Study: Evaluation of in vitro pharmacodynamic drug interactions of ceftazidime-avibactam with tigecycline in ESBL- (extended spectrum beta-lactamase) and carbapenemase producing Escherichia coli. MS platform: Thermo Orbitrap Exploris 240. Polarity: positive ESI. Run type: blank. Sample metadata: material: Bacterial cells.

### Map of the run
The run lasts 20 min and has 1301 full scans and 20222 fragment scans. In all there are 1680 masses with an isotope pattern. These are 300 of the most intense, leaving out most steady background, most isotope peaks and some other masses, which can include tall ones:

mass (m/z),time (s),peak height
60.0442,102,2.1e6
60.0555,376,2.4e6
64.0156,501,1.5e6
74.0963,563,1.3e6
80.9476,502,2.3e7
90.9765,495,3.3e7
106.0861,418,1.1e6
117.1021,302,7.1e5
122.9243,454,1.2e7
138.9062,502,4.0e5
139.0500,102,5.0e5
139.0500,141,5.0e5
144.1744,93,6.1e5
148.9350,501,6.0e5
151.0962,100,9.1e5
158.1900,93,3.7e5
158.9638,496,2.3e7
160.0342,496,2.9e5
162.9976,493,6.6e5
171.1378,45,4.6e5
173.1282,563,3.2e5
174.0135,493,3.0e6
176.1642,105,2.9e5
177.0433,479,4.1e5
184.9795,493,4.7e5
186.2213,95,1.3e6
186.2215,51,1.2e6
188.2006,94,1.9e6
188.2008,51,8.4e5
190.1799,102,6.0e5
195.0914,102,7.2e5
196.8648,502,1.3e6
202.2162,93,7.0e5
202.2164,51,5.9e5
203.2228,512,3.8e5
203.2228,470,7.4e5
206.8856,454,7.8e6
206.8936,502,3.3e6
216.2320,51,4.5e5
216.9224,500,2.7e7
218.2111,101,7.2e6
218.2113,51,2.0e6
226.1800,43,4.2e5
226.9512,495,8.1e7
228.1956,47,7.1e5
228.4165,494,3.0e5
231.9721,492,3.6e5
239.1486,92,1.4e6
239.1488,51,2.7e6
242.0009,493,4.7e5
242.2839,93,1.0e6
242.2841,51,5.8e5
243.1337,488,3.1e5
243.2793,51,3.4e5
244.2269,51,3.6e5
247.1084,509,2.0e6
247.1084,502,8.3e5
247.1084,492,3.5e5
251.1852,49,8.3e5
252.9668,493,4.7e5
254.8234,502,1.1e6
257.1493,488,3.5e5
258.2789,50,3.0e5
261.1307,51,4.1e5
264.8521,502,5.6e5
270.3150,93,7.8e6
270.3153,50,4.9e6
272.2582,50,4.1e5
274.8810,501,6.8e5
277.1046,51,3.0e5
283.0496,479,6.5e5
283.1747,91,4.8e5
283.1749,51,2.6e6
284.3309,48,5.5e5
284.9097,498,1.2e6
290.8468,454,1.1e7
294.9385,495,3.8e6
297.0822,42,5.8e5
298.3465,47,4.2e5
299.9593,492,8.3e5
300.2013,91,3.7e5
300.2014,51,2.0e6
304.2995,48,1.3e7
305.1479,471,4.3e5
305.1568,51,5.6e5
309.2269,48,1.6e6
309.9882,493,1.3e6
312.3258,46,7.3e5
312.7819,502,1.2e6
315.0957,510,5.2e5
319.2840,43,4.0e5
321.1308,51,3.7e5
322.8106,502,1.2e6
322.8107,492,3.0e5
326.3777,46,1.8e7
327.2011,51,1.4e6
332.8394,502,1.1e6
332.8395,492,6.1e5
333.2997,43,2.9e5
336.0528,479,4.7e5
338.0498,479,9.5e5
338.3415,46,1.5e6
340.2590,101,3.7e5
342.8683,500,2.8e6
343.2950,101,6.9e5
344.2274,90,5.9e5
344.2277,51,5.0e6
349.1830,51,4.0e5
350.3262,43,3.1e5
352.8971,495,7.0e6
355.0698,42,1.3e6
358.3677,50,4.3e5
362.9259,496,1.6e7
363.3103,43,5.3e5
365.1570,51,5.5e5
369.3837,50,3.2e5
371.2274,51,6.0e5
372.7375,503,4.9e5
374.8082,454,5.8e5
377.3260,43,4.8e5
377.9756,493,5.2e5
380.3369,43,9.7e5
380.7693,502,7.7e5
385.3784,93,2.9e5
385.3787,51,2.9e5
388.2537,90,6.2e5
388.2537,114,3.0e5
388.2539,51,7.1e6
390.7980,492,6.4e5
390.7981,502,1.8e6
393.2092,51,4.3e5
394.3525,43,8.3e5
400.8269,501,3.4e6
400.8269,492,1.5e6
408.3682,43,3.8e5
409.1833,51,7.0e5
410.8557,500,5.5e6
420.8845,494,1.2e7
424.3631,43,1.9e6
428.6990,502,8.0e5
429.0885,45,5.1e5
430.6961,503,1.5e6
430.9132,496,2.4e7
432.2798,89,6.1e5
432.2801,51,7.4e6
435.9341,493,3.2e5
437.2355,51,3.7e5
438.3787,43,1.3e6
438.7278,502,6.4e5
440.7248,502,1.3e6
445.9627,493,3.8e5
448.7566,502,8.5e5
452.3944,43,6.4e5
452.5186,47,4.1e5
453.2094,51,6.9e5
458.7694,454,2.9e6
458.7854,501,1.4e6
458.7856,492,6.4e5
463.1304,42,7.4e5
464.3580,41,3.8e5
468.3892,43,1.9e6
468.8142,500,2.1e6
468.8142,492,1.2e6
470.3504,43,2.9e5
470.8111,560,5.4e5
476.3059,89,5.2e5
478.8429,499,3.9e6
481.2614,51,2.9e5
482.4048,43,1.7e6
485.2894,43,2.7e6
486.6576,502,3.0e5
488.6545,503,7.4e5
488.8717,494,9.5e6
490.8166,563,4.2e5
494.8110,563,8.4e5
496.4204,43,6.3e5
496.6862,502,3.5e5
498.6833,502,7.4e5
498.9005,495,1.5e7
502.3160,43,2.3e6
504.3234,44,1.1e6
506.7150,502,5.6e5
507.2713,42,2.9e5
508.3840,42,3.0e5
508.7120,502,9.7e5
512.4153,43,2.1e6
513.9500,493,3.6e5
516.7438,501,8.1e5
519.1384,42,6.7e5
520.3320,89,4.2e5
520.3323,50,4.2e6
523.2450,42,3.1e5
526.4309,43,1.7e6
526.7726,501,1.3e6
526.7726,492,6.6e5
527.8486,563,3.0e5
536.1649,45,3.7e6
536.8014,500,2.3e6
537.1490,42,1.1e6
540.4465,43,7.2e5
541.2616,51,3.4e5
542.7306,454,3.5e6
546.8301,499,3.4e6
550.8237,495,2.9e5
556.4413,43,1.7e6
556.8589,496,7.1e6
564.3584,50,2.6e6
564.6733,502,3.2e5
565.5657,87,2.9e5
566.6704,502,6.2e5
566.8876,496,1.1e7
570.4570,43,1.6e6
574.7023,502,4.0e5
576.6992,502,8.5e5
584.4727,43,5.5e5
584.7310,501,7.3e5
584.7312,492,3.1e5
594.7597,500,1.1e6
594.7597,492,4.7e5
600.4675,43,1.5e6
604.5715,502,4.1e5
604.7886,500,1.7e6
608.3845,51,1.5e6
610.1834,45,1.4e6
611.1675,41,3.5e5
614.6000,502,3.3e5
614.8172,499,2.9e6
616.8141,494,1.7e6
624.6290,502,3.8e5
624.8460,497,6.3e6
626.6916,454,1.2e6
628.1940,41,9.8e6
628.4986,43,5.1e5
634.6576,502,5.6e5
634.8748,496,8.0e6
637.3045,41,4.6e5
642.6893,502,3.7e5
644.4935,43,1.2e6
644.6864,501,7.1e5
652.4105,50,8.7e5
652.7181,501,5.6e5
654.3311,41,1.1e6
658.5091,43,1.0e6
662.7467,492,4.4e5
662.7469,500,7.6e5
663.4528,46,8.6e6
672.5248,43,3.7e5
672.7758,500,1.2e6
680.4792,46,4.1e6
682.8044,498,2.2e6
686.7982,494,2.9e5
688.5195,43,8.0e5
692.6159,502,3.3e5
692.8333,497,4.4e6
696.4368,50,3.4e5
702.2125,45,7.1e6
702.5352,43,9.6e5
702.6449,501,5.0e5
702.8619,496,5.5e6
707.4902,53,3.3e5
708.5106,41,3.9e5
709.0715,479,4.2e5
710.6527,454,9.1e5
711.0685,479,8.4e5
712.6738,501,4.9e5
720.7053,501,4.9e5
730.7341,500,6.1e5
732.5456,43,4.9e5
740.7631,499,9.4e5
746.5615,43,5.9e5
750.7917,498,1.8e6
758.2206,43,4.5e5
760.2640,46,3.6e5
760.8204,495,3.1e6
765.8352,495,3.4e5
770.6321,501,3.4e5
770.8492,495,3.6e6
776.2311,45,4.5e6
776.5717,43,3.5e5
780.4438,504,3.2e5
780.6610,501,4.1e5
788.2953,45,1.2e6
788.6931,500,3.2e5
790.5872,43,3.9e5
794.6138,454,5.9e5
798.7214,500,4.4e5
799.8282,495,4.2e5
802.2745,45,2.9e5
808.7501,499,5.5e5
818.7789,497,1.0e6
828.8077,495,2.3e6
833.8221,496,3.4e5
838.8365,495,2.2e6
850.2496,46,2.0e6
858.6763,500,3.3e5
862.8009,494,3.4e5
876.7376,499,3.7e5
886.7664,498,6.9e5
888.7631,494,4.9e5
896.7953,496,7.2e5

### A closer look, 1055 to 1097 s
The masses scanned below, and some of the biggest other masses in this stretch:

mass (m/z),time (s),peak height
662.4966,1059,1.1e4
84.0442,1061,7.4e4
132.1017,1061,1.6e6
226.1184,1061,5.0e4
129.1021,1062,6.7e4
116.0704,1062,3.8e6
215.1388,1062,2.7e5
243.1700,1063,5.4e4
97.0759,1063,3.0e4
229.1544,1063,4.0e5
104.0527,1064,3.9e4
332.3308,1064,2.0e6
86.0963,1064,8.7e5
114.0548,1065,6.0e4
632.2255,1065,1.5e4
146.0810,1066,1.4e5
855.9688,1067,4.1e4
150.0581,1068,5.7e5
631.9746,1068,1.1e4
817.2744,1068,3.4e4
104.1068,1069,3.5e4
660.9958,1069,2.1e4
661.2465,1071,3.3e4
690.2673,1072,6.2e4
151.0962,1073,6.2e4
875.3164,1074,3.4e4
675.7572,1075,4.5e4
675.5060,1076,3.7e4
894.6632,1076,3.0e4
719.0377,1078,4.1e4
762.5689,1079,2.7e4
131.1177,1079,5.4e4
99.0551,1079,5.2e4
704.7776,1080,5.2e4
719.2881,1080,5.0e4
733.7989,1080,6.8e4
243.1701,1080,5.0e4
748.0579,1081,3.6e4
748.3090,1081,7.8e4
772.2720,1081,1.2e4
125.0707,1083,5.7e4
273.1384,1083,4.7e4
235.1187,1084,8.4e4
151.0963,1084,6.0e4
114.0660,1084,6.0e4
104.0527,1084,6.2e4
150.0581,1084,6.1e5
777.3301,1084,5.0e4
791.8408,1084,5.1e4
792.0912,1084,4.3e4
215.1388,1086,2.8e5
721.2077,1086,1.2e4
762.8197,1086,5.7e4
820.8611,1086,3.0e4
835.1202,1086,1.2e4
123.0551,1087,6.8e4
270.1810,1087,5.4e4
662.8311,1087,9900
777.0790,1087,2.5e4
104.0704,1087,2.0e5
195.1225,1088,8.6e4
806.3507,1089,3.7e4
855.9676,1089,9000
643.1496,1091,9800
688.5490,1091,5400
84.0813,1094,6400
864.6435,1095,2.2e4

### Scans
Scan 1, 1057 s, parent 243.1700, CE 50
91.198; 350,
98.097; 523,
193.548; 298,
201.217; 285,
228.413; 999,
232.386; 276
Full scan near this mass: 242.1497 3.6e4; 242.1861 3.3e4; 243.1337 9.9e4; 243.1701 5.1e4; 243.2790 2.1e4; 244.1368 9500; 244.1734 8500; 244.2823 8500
The ion is C12H23N2O3+. A better scan would help confirm this. Much of the strong signal is not assigned to this ion. The spectrum may be mixed.

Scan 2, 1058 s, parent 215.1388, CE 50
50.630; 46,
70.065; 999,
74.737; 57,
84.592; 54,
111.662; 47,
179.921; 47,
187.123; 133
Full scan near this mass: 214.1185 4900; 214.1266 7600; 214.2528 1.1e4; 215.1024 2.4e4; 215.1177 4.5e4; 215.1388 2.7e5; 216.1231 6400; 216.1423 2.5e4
Ion formula probably C10H19N2O3+. Likely class: Carboxylic acids and derivatives.
Fragment ions: 70.065: C4H8N+

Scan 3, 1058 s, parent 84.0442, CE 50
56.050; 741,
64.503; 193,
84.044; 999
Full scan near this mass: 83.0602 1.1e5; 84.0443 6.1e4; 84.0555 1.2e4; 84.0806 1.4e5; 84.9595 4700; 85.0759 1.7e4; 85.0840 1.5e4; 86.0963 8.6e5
Ion C4H6NO+, likely [M+H]+ of C4H5NO; structure open. A better scan would help confirm this. The spectrum may be mixed.
Fragment ions: 56.050: C3H6N+; 84.044: C4H6NO+ precursor

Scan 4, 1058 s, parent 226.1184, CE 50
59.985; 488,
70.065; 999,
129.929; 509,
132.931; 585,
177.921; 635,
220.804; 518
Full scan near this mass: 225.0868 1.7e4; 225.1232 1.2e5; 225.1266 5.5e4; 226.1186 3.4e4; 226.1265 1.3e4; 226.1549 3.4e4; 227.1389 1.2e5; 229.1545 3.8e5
The ion is C10H16N3O3+. This ion alone may not settle the call. Much of the strong signal is not assigned to this ion. The spectrum may be mixed.

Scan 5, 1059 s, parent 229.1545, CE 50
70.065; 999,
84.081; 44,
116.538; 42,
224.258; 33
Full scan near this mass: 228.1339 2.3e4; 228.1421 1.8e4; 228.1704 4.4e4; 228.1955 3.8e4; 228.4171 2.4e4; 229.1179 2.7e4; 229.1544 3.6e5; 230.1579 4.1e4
Ion formula probably C11H21N2O3+.
Fragment ions: 70.065: C4H8N+; 84.081: C5H10N+

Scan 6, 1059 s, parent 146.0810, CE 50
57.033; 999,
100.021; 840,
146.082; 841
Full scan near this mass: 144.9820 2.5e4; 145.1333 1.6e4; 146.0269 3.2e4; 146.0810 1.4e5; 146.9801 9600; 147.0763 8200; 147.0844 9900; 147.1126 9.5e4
Ion formula probably C6H12NO3+.
Fragment ions: 57.033: C3H5O+; 146.082: C6H12NO3+ precursor

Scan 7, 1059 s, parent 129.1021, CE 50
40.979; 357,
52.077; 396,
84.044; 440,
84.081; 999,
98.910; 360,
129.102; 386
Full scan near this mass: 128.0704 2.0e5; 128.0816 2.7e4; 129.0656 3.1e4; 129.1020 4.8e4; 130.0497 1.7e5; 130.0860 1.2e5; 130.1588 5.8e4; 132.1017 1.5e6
Ion C6H13N2O+, likely [M+H]+ of C6H12N2O; structure open. Likely class: Carboxylic acids and derivatives.
Fragment ions: 84.044: C4H6NO+; 84.081: C5H10N+; 129.102: C6H13N2O+ precursor
Chance of each structure for C6H12N2O [M+H]+: NC1CCCCNC1=O, p=25%; none of these, p=75%

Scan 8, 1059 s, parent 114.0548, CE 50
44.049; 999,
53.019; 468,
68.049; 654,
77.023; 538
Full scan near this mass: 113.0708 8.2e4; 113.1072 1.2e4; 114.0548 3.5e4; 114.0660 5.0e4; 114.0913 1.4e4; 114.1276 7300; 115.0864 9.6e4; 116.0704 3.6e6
Ion C5H8NO2+, likely [M+H]+ of C5H7NO2; structure open. Likely class: Carboxylic acids and derivatives. The spectrum may be mixed.
Fragment ions: 44.049: C2H6N+; 68.049: C4H6N+
Chance of each structure for C5H7NO2 [M+H]+: Propargylglycine, C#CCC(N)C(=O)O, p=25%; Acetic acid, 2-(prop-2-ynylamino)-, C#CCNCC(=O)O, p=5%; 2,5-Dihydro-1H-pyrrole-2-carboxylic acid, O=C(O)C1C=CCN1, p=4%; none of these, p=66%

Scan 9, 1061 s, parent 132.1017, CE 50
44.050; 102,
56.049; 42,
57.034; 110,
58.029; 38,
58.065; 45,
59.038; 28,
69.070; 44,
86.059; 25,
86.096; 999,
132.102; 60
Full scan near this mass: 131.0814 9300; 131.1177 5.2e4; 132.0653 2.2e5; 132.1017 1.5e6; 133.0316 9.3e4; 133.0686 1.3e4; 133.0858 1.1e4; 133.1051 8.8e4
Likely Leucine, CC(C)CC(N)C(=O)O or a close isomer (C6H13NO2, [M+H]+). Likely class: Carboxylic acids and derivatives.
Fragment ions: 44.050: C2H6N+; 56.049: C3H6N+; 57.034: C3H5O+; 58.065: C3H8N+; 69.070: C5H9+; 86.096: C5H12N+; 132.102: C6H14NO2+ precursor

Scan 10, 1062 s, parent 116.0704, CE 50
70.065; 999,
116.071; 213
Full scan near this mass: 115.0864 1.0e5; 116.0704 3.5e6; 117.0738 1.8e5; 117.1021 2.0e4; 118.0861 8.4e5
The ion is C5H10NO2+. This ion alone may not settle the call.
Fragment ions: 70.065: C4H8N+; 116.071: C5H10NO2+ precursor

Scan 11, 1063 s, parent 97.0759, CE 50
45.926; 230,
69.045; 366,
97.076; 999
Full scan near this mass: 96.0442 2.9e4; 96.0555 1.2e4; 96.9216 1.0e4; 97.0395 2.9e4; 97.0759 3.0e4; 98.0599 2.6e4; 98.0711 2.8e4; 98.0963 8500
The ion is C5H9N2+. This ion alone may not settle the call.
Fragment ions: 69.045: C3H5N2+; 97.076: C5H9N2+ precursor

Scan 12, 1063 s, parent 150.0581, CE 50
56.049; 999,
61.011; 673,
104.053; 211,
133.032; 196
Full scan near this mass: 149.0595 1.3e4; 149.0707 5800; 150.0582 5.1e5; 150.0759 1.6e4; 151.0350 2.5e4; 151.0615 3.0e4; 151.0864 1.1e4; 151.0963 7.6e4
Best structure, with high confidence: Methionine, CSCCC(N)C(=O)O (C5H11NO2S, [M+H]+). Likely class: Carboxylic acids and derivatives.
Fragment ions: 56.049: C3H6N+; 61.011: C2H5S+; 104.053: C4H10NS+; 133.032: C5H9O2S+
Chance of each structure for C5H11NO2S [M+H]+: Methionine, CSCCC(N)C(=O)O, p=90%; none of these, p=10%

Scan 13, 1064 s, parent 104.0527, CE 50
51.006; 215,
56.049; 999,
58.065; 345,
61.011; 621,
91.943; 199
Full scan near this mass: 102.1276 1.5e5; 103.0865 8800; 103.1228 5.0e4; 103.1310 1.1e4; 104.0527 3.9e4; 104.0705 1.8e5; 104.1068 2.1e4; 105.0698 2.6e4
The ion is C4H10NS+. May be an in-source fragment.
Fragment ions: 56.049: C3H6N+; 58.065: C3H8N+; 61.011: C2H5S+

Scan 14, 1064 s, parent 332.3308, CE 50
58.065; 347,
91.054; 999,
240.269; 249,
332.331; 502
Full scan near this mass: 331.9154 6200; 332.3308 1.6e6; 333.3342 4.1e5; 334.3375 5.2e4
The ion is C23H42N+. Likely class: Benzene and substituted derivatives.
Fragment ions: 58.065: C3H8N+; 91.054: C7H7+; 240.269: C16H34N+; 332.331: C23H42N+ precursor

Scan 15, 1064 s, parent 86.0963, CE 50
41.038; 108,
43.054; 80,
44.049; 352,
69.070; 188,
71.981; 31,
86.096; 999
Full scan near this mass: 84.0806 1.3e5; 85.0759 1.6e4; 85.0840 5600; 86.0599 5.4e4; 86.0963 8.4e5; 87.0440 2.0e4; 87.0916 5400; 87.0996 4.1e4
The ion is C5H12N+.
Fragment ions: 41.038: C3H5+; 43.054: C3H7+; 44.049: C2H6N+; 69.070: C5H9+; 86.096: C5H12N+ precursor

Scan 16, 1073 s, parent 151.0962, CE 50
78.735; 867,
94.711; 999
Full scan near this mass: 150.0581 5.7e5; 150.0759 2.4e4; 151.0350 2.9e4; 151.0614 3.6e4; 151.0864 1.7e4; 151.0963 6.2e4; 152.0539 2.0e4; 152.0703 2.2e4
Ion formula probably C6H15O4+. A better scan would help confirm this. Much of the strong signal is not assigned to this ion. The spectrum may be mixed.

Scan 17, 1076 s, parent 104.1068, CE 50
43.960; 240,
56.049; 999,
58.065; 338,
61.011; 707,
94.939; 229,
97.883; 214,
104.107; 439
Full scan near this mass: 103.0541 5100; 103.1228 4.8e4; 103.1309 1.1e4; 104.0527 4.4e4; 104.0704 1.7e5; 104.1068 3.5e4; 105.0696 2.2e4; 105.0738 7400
The ion is C5H14NO+. The spectrum may be mixed.

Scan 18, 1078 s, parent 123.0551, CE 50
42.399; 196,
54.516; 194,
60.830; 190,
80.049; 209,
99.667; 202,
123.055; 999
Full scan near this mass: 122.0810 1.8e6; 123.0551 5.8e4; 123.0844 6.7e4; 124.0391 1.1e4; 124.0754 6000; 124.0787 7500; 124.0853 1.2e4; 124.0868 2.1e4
The ion is C6H7N2O+. A better scan would help confirm this. The spectrum may be mixed.

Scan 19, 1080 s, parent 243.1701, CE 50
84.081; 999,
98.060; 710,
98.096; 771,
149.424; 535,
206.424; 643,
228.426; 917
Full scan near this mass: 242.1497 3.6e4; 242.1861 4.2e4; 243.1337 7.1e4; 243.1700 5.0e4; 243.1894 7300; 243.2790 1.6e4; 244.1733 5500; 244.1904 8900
Ion formula probably C12H23N2O3+. The spectrum may be mixed.
Fragment ions: 84.081: C5H10N+; 98.060: C5H8NO+; 98.096: C6H12N+

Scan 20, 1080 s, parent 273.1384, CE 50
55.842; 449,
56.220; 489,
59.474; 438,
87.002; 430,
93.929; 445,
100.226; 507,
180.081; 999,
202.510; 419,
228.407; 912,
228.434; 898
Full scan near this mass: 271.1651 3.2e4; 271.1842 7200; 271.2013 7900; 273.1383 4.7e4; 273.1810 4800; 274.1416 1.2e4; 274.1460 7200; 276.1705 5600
The ion is C19H17N2+. A better scan would help confirm this. Much of the strong signal is not assigned to this ion.

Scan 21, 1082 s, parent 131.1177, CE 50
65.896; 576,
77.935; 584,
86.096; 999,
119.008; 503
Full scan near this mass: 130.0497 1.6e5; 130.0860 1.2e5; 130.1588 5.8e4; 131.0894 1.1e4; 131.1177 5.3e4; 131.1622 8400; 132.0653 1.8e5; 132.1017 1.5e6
Ion C6H15N2O+, likely [M+H]+ of C6H14N2O; structure open. Much of the strong signal is not assigned to this ion.

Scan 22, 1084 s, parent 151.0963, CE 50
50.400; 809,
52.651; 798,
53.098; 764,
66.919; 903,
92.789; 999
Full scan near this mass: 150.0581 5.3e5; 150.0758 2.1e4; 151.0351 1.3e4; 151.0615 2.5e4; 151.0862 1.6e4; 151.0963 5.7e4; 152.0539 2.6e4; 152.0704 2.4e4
Ion formula probably C6H15O4+. A better scan would help confirm this. Much of the strong signal is not assigned to this ion. The spectrum may be mixed.

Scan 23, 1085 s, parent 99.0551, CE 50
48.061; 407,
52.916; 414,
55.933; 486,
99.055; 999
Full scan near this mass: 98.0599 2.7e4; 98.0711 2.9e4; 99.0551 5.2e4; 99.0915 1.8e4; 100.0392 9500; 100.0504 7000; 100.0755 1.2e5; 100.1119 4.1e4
Ion formula probably C4H7N2O+. May be an in-source fragment.

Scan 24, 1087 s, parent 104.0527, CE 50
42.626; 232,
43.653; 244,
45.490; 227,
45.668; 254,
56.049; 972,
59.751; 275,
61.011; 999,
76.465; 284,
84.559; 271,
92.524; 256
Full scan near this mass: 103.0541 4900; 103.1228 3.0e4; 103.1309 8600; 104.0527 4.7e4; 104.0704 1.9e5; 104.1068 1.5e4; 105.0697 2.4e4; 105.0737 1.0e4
The ion is C4H10NS+. May be an in-source fragment. The spectrum may be mixed.

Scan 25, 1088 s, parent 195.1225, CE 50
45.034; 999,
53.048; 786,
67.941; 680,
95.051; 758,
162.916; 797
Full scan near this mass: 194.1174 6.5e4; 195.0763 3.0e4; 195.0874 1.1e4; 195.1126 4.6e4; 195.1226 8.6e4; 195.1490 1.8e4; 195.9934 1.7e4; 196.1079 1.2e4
Ion formula probably C8H19O5+. Much of the strong signal is not assigned to this ion. The spectrum may be mixed.

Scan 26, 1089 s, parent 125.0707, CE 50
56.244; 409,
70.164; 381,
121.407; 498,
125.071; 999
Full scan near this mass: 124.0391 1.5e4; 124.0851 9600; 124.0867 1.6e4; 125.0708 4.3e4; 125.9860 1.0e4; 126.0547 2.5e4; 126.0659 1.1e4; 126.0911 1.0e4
Ion formula probably C6H9N2O+. This ion alone may not settle the call. Much of the strong signal is not assigned to this ion.

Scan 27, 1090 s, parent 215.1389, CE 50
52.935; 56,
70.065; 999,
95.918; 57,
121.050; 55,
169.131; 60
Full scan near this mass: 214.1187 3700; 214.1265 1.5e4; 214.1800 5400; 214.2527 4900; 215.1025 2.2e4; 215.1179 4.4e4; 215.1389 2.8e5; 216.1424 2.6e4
Ion C10H19N2O3+, likely [M+H]+ of C10H18N2O3; structure open. Likely class: Carboxylic acids and derivatives.
Fragment ions: 70.065: C4H8N+
Chance of each structure for C10H18N2O3 [M+H]+: H-Pro-Val-OH, CC(C)C(NC(=O)C1CCCN1)C(=O)O, p=28%; none of these, p=72%

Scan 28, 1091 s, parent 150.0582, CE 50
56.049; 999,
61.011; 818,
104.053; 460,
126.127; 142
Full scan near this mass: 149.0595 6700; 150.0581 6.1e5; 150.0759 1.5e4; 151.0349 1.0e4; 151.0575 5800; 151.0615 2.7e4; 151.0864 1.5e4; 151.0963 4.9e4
Ion C5H12NO2S+, likely [M+H]+ of C5H11NO2S; structure open. Likely class: Carboxylic acids and derivatives.
Fragment ions: 56.049: C3H6N+; 61.011: C2H5S+; 104.053: C4H10NS+
Chance of each structure for C5H11NO2S [M+H]+: Methionine, CSCCC(N)C(=O)O, p=32%; none of these, p=68%

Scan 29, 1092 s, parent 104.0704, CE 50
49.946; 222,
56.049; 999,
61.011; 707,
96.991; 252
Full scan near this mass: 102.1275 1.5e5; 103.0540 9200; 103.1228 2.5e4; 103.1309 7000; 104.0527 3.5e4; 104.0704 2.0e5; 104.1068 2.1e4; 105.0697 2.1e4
The ion is C4H10NO2+.

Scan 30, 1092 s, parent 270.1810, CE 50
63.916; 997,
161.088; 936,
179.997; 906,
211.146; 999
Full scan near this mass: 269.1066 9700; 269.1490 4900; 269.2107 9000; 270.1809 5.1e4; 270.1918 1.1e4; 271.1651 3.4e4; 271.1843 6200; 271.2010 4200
Ion formula probably C13H24N3O3+. A better scan would help confirm this. Much of the strong signal is not assigned to this ion.

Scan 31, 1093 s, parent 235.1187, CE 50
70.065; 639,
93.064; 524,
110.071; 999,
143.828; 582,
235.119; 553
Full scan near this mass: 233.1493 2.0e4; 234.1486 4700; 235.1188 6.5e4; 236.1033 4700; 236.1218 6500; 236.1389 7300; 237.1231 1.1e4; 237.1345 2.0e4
Likely Cyclo(his-pro), O=C1C(Cc2cnc[nH]2)N=C(O)C2CCCN12 (C11H14N4O2, [M+H]+). Likely class: Carboxylic acids and derivatives. A better scan would help confirm this.
Fragment ions: 70.065: C4H8N+ pyrrolinium (proline/pyrrolidine immonium); 110.071: C5H8N3+ histidine immonium; 235.119: C11H15N4O2+ precursor
Chance of each structure for C11H14N4O2 [M+H]+: Cyclo(his-pro), O=C1C(Cc2cnc[nH]2)N=C(O)C2CCCN12, p=90%; none of these, p=10%

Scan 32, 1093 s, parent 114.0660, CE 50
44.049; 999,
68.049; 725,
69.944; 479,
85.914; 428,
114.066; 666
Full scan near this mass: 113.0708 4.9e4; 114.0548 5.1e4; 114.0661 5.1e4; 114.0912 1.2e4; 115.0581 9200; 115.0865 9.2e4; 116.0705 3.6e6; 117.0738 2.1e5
Ion C4H8N3O+, likely [M+H]+ of C4H7N3O; structure open. The spectrum may be mixed.

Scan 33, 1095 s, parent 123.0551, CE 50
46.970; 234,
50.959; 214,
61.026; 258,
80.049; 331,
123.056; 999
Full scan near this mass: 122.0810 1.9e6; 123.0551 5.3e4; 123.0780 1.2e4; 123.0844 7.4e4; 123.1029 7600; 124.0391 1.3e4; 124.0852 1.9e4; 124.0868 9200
Ion formula probably C6H7N2O+. The spectrum may be mixed.

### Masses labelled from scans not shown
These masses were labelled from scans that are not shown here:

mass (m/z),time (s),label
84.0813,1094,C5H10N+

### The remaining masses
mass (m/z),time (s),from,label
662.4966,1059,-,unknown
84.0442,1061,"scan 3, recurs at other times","probably C4H5NO [M+H]+ (the spectrum may be mixed) (perhaps background, or a peak's tail)"
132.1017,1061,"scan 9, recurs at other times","likely Leucine or an isomer, C6H13NO2 [M+H]+ (perhaps background, or a peak's tail)"
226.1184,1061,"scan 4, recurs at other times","probably C10H16N3O3+ (the spectrum may be mixed) (perhaps background, or a peak's tail)"
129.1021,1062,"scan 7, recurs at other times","probably C6H12N2O [M+H]+ (perhaps background, or a peak's tail)"
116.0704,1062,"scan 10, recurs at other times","probably C5H10NO2+ (perhaps background, or a peak's tail)"
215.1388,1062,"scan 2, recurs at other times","tentatively C10H19N2O3+ (perhaps background, or a peak's tail)"
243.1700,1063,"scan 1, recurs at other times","probably C12H23N2O3+ (the spectrum may be mixed) (perhaps background, or a peak's tail)"
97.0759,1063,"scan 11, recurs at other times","probably C5H9N2+ (perhaps background, or a peak's tail)"
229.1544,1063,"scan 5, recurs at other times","tentatively C11H21N2O3+ (perhaps background, or a peak's tail)"
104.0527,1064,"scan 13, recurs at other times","C4H10NS+ (perhaps background, or a peak's tail)"
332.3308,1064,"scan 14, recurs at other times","C23H42N+ (perhaps background, or a peak's tail)"
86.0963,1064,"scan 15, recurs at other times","C5H12N+ (perhaps background, or a peak's tail)"
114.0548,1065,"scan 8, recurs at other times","probably C5H7NO2 [M+H]+ (the spectrum may be mixed) (perhaps background, or a peak's tail)"
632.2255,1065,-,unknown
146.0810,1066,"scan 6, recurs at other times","tentatively C6H12NO3+ (perhaps background, or a peak's tail)"
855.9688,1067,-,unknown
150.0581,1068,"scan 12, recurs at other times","Methionine, C5H11NO2S [M+H]+ (perhaps background, or a peak's tail)"
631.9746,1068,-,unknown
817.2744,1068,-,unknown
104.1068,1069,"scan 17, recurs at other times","probably C5H14NO+ (the spectrum may be mixed) (perhaps background, or a peak's tail)"
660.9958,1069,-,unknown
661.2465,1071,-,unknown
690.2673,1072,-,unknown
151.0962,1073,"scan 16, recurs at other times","tentatively C6H15O4+ (the spectrum may be mixed) (perhaps background, or a peak's tail)"
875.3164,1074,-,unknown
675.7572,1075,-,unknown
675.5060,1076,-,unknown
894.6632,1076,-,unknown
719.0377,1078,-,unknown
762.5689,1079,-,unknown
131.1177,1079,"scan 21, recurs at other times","probably C6H14N2O [M+H]+ (the spectrum may be mixed) (perhaps background, or a peak's tail)"
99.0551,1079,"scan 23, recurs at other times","tentatively C4H7N2O+ (perhaps background, or a peak's tail)"
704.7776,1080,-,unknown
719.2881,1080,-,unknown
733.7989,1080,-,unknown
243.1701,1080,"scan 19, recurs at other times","tentatively C12H23N2O3+ (the spectrum may be mixed) (perhaps background, or a peak's tail)"
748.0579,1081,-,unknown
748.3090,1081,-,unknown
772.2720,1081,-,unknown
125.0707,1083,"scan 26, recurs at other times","tentatively C6H9N2O+ (the spectrum may be mixed) (perhaps background, or a peak's tail)"
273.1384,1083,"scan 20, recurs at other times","probably C19H17N2+ (the spectrum may be mixed) (perhaps background, or a peak's tail)"
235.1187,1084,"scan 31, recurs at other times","likely Cyclo(his-pro), C11H14N4O2 [M+H]+ (perhaps background, or a peak's tail)"
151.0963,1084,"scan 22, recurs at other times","tentatively C6H15O4+ (the spectrum may be mixed) (perhaps background, or a peak's tail)"
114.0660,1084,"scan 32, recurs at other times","probably C4H7N3O [M+H]+ (the spectrum may be mixed) (perhaps background, or a peak's tail)"
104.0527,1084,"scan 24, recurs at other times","probably C4H10NS+ (the spectrum may be mixed) (perhaps background, or a peak's tail)"
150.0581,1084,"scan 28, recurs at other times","probably C5H11NO2S [M+H]+ (perhaps background, or a peak's tail)"
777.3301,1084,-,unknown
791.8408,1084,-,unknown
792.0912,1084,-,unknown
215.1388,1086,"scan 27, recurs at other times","probably C10H18N2O3 [M+H]+ (perhaps background, or a peak's tail)"
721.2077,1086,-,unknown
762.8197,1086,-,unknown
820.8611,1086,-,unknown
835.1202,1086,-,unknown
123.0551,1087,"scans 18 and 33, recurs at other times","probably C6H7N2O+ (the spectrum may be mixed) (perhaps background, or a peak's tail)"
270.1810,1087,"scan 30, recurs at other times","tentatively C13H24N3O3+ (the spectrum may be mixed) (perhaps background, or a peak's tail)"
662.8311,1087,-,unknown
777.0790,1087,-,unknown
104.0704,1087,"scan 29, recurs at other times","probably C4H10NO2+ (perhaps background, or a peak's tail)"
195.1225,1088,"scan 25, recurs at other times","tentatively C8H19O5+ (the spectrum may be mixed) (perhaps background, or a peak's tail)"
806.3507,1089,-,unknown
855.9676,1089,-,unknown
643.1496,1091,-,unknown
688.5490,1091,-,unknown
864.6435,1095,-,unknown